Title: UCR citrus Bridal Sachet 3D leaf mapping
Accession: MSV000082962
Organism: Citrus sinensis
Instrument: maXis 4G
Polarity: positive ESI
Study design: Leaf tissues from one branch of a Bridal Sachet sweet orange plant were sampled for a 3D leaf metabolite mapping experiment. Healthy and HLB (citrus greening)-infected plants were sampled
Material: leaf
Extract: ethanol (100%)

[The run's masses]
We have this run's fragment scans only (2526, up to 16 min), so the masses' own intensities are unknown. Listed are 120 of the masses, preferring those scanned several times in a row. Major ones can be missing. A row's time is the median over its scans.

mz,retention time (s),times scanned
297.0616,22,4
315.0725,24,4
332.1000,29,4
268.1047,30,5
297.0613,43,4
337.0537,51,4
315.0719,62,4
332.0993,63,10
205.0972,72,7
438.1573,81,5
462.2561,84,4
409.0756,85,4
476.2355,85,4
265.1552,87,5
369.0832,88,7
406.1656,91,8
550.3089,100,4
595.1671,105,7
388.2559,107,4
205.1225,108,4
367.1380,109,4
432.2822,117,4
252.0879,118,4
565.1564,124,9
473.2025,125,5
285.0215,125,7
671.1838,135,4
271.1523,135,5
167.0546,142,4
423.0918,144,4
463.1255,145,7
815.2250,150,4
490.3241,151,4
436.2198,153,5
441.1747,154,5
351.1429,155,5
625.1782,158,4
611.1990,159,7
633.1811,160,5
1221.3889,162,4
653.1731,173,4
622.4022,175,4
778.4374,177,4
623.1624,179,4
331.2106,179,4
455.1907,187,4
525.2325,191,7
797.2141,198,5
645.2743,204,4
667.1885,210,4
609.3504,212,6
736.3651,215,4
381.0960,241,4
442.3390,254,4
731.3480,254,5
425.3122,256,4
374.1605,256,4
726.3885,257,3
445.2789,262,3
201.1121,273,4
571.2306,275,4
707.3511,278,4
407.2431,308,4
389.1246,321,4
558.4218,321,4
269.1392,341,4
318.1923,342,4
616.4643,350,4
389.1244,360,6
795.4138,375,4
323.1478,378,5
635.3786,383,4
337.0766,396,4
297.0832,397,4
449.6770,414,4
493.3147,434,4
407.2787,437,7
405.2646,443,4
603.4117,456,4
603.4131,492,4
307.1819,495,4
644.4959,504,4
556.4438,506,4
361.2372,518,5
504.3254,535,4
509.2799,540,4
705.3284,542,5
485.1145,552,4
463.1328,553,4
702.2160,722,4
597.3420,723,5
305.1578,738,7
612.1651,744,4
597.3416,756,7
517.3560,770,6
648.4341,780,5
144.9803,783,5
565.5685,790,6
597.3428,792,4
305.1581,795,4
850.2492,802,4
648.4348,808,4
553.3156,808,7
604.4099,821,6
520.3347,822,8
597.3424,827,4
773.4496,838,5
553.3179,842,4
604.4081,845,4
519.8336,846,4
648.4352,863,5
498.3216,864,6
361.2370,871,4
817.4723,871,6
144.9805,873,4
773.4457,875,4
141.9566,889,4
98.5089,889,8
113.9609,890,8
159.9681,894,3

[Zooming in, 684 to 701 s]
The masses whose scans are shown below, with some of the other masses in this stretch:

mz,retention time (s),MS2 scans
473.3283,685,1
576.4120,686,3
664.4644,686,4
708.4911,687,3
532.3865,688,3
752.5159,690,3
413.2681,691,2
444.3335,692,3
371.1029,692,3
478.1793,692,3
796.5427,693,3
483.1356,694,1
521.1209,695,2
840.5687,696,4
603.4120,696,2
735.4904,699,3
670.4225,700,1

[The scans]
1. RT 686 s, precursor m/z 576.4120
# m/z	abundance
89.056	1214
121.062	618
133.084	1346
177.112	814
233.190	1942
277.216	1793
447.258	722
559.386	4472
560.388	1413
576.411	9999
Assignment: [M+NH4]+ of C30H54O9, probably Anapoe-X-114, CC(C)(C)CC(C)(C)c1ccc(OCCOCCOCCOCCOCCOCCOCCOCCO)cc1. Likely class: Benzene and substituted derivatives.
Peak assignments:
  133.084 = C6H13O3+ (piece *CCOCCOCCO)
  177.112 = C8H17O4+ (piece *CCOCCOCCOCCO)
  233.190 = C16H25O+ (piece *CCOc1ccc(C(C)(C)CC(C)(C)C)cc1)
  277.216 = C18H29O2+ (piece *CCOCCOc1ccc(C(C)(C)CC(C)(C)C)cc1)
  447.258 = C22H39O9+ (piece *c1ccc(OCCOCCOCCOCCOCCOCCOCCOCCO)cc1)
  559.386 = C30H55O9+ loss of NH3
  576.411 = precursor
Candidates for C30H54O9 [M+NH4]+, with the chance of each:
  Anapoe-X-114, CC(C)(C)CC(C)(C)c1ccc(OCCOCCOCCOCCOCCOCCOCCOCCO)cc1 (0.74)
  CCCCCCCCc1ccc(OCCOCCOCCOCCOCCOCCOCCOCCO)cc1 (0.04)
  something else (0.22)

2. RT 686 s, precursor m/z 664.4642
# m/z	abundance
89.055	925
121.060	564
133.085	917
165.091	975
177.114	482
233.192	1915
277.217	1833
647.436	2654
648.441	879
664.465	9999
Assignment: [M+NH4]+ of C34H62O11; best candidate, uncertain: Oxtoxynol-10, CC(C)(C)CC(C)(C)c1ccc(OCCOCCOCCOCCOCCOCCOCCOCCOCCOCCO)cc1.
Peak assignments:
  133.085 = C6H13O3+
  165.091 = C10H13O2+
  277.217 = C18H29O2+
  647.436 = C34H63O11+ loss of NH3
  664.465 = precursor
Candidates for C34H62O11 [M+NH4]+, with the chance of each:
  Oxtoxynol-10, CC(C)(C)CC(C)(C)c1ccc(OCCOCCOCCOCCOCCOCCOCCOCCOCCOCCO)cc1 (0.59)
  CCCCCCCCc1ccc(OCCOCCOCCOCCOCCOCCOCCOCCOCCOCCO)cc1 (0.10)
  CCCCCC(C)(C)c1ccc(OCCOCCOCCOCCOCCOCCOCCOCCOCCOCCO)cc1 (0.04)
  something else (0.27)

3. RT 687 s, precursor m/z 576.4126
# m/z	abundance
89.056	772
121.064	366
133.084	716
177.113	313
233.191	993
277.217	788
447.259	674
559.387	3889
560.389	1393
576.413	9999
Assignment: [M+NH4]+ of C30H54O9, probably Anapoe-X-114, CC(C)(C)CC(C)(C)c1ccc(OCCOCCOCCOCCOCCOCCOCCOCCO)cc1.
Peak assignments:
  121.064 = C8H9O+
  133.084 = C6H13O3+ (piece *CCOCCOCCO)
  177.113 = C8H17O4+ (piece *CCOCCOCCOCCO)
  233.191 = C16H25O+ (piece *CCOc1ccc(C(C)(C)CC(C)(C)C)cc1)
  277.217 = C18H29O2+ (piece *CCOCCOc1ccc(C(C)(C)CC(C)(C)C)cc1)
  447.259 = C22H39O9+ (piece *c1ccc(OCCOCCOCCOCCOCCOCCOCCOCCO)cc1)
  559.387 = C30H55O9+ loss of NH3
  576.413 = precursor
Candidates for C30H54O9 [M+NH4]+, with the chance of each:
  Anapoe-X-114, CC(C)(C)CC(C)(C)c1ccc(OCCOCCOCCOCCOCCOCCOCCOCCO)cc1 (0.75)
  CCCCCCCCc1ccc(OCCOCCOCCOCCOCCOCCOCCOCCO)cc1 (0.04)
  something else (0.21)

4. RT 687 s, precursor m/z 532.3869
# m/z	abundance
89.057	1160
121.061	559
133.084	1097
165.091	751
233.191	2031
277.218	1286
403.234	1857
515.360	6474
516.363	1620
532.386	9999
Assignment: [M+NH4]+ of C28H50O8, probably CC(C)(C)CC(C)(C)c1ccc(OCCOCCOCCOCCOCCOCCOCCO)cc1. Likely class: Benzene and substituted derivatives.
Peak assignments:
  165.091 = C10H13O2+
  233.191 = C16H25O+ (piece *CCOc1ccc(C(C)(C)CC(C)(C)C)cc1)
  277.218 = C18H29O2+ (piece *CCOCCOc1ccc(C(C)(C)CC(C)(C)C)cc1)
  403.234 = C20H35O8+ (piece *c1ccc(OCCOCCOCCOCCOCCOCCOCCO)cc1)
  515.360 = C28H51O8+ loss of NH3
  532.386 = precursor
Candidates for C28H50O8 [M+NH4]+, with the chance of each:
  CC(C)(C)CC(C)(C)c1ccc(OCCOCCOCCOCCOCCOCCOCCO)cc1 (0.76)
  CCCCCC(C)(C)c1ccc(OCCOCCOCCOCCOCCOCCOCCO)cc1 (0.04)
  something else (0.20)

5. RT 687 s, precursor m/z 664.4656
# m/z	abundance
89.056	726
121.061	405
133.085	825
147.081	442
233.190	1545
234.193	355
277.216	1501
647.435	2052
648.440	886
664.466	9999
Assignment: [M+NH4]+ of C34H62O11; best candidate, uncertain: Oxtoxynol-10, CC(C)(C)CC(C)(C)c1ccc(OCCOCCOCCOCCOCCOCCOCCOCCOCCOCCO)cc1.
Peak assignments:
  133.085 = C6H13O3+
  147.081 = C10H11O+
  233.190 = C16H25O+
  277.216 = C18H29O2+
  647.435 = C34H63O11+ loss of NH3
  664.466 = precursor
Candidates for C34H62O11 [M+NH4]+, with the chance of each:
  Oxtoxynol-10, CC(C)(C)CC(C)(C)c1ccc(OCCOCCOCCOCCOCCOCCOCCOCCOCCOCCO)cc1 (0.59)
  CCCCCCCCc1ccc(OCCOCCOCCOCCOCCOCCOCCOCCOCCOCCO)cc1 (0.10)
  CCCCCC(C)(C)c1ccc(OCCOCCOCCOCCOCCOCCOCCOCCOCCOCCO)cc1 (0.04)
  something else (0.27)

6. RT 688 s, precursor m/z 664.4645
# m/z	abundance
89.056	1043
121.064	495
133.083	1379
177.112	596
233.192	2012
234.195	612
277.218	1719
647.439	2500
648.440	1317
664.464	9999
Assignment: [M+NH4]+ of C34H62O11; best candidate, uncertain: Oxtoxynol-10, CC(C)(C)CC(C)(C)c1ccc(OCCOCCOCCOCCOCCOCCOCCOCCOCCOCCO)cc1. Likely class: Benzene and substituted derivatives.
Peak assignments:
  121.064 = C8H9O+
  177.112 = C8H17O4+
  277.218 = C18H29O2+
  647.439 = C34H63O11+ loss of NH3
  664.464 = precursor
Candidates for C34H62O11 [M+NH4]+, with the chance of each:
  Oxtoxynol-10, CC(C)(C)CC(C)(C)c1ccc(OCCOCCOCCOCCOCCOCCOCCOCCOCCOCCO)cc1 (0.59)
  CCCCCCCCc1ccc(OCCOCCOCCOCCOCCOCCOCCOCCOCCOCCO)cc1 (0.10)
  CCCCCC(C)(C)c1ccc(OCCOCCOCCOCCOCCOCCOCCOCCOCCOCCO)cc1 (0.04)
  something else (0.27)

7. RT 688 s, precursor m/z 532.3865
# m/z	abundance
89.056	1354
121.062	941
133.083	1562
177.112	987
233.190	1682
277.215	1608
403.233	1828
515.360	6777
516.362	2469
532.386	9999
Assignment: [M+NH4]+ of C28H50O8, probably CC(C)(C)CC(C)(C)c1ccc(OCCOCCOCCOCCOCCOCCOCCO)cc1.
Peak assignments:
  233.190 = C16H25O+ (piece *CCOc1ccc(C(C)(C)CC(C)(C)C)cc1)
  277.215 = C18H29O2+ (piece *CCOCCOc1ccc(C(C)(C)CC(C)(C)C)cc1)
  403.233 = C20H35O8+ (piece *c1ccc(OCCOCCOCCOCCOCCOCCOCCO)cc1)
  515.360 = C28H51O8+ loss of NH3
  532.386 = precursor
Candidates for C28H50O8 [M+NH4]+, with the chance of each:
  CC(C)(C)CC(C)(C)c1ccc(OCCOCCOCCOCCOCCOCCOCCO)cc1 (0.76)
  CCCCCC(C)(C)c1ccc(OCCOCCOCCOCCOCCOCCOCCO)cc1 (0.04)
  something else (0.20)

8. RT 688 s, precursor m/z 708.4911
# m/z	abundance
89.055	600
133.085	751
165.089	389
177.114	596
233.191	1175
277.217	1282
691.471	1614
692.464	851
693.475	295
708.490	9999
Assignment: The ion is C36H70NO12+.
Peak assignments:
  133.085 = C6H13O3+
  165.089 = C10H13O2+
  233.191 = C16H25O+
  277.217 = C18H29O2+
  708.490 = precursor

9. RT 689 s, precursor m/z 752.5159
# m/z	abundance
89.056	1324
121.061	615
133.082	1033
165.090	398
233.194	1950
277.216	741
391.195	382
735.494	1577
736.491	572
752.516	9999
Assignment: Ion formula probably C38H74NO13+.

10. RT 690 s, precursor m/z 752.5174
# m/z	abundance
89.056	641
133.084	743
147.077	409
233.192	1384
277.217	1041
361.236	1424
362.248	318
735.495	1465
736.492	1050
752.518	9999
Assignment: Ion formula probably C38H74NO13+.
Peak assignments:
  133.084 = C6H13O3+
  277.217 = C18H29O2+
  361.236 = C22H33O4+
  362.248 = C25H32NO+
  752.518 = precursor

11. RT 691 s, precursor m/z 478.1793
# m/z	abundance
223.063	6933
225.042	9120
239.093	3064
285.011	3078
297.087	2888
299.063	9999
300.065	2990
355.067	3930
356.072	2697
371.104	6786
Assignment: Reads as siloxane background ion. This scan alone may not settle the call.

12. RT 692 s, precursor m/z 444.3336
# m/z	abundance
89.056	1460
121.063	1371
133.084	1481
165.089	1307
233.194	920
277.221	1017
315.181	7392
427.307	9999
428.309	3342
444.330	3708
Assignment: [M+NH4]+ of C24H42O6, probably CC(C)(C)CC(C)(C)c1ccc(OCCOCCOCCOCCOCCO)cc1.
Peak assignments:
  315.181 = C16H27O6+ (piece *c1ccc(OCCOCCOCCOCCOCCO)cc1)
  427.307 = C24H43O6+ loss of NH3
  444.330 = precursor
Candidates for C24H42O6 [M+NH4]+, with the chance of each:
  CC(C)(C)CC(C)(C)c1ccc(OCCOCCOCCOCCOCCO)cc1 (0.74)
  CCCCCC(C)(C)c1ccc(OCCOCCOCCOCCOCCO)cc1 (0.05)
  something else (0.21)

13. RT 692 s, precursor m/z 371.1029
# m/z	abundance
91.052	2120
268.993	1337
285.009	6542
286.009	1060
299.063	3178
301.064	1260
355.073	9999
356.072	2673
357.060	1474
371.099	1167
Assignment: Reads as siloxane background ion.

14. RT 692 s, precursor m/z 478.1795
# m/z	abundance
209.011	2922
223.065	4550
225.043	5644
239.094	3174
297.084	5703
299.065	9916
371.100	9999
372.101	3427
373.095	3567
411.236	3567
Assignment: Reads as siloxane background ion.

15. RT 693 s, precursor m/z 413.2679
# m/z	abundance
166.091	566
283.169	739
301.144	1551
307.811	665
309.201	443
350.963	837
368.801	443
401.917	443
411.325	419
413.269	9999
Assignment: The ion is C24H38NaO4+. This scan alone may not settle the call.

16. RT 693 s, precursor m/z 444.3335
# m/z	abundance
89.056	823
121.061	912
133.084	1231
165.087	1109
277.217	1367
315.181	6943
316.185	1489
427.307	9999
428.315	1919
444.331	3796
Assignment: [M+NH4]+ of C24H42O6, probably CC(C)(C)CC(C)(C)c1ccc(OCCOCCOCCOCCOCCO)cc1.
Peak assignments:
  315.181 = C16H27O6+ (piece *c1ccc(OCCOCCOCCOCCOCCO)cc1)
  427.307 = C24H43O6+ loss of NH3
  444.331 = precursor
Candidates for C24H42O6 [M+NH4]+, with the chance of each:
  CC(C)(C)CC(C)(C)c1ccc(OCCOCCOCCOCCOCCO)cc1 (0.74)
  CCCCCC(C)(C)c1ccc(OCCOCCOCCOCCOCCO)cc1 (0.05)
  something else (0.21)

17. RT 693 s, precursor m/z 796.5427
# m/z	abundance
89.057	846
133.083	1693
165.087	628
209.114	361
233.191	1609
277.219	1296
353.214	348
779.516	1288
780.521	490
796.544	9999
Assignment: Ion formula probably C40H78NO14+. This scan alone may not settle the call.

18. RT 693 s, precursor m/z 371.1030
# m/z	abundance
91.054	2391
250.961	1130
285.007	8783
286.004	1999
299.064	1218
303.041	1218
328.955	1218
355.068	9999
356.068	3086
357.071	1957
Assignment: Reads as siloxane background ion.

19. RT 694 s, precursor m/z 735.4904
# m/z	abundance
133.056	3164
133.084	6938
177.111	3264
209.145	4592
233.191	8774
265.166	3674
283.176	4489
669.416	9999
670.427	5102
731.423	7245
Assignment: Ion formula probably C38H71O13+. This scan alone may not settle the call.

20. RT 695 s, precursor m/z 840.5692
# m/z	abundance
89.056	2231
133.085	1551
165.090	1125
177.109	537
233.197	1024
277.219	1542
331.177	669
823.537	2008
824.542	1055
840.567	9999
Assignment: The ion is C42H82NO15+. This scan alone may not settle the call.
Peak assignments:
  133.085 = C6H13O3+
  165.090 = C10H13O2+
  823.537 = C42H79O15+ loss of NH3
  840.567 = precursor

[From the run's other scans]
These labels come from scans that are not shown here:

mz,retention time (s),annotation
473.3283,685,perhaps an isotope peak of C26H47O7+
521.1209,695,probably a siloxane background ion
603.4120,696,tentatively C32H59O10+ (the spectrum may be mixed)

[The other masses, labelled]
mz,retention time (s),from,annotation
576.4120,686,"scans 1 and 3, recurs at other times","likely Anapoe-X-114, C30H54O9 [M+NH4]+, usually a lab contaminant (perhaps background, or a peak's tail)"
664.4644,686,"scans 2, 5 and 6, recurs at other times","tentatively Oxtoxynol-10, C34H62O11 [M+NH4]+, usually a lab contaminant (perhaps background, or a peak's tail)"
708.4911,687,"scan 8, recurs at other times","C36H70NO12+ (perhaps background, or a peak's tail)"
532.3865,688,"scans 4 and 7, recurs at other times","likely CC(C)(C)CC(C)(C)c1ccc(OCCOCCOCCOCCOCCOCCOCCO)cc1, C28H50O8 [M+NH4]+, usually a lab contaminant (perhaps background, or a peak's tail)"
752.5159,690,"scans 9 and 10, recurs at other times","tentatively C38H74NO13+ (perhaps background, or a peak's tail)"
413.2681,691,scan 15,probably C24H38NaO4+
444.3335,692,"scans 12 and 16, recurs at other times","likely CC(C)(C)CC(C)(C)c1ccc(OCCOCCOCCOCCOCCO)cc1, C24H42O6 [M+NH4]+, usually a lab contaminant (perhaps background, or a peak's tail)"
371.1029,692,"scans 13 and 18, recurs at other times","probably a siloxane background ion (perhaps background, or a peak's tail)"
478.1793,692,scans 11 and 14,probably a siloxane background ion
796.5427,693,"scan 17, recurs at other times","tentatively C40H78NO14+ (perhaps background, or a peak's tail)"
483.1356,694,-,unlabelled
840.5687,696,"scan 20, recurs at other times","probably C42H82NO15+ (perhaps background, or a peak's tail)"
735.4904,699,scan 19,tentatively C38H71O13+
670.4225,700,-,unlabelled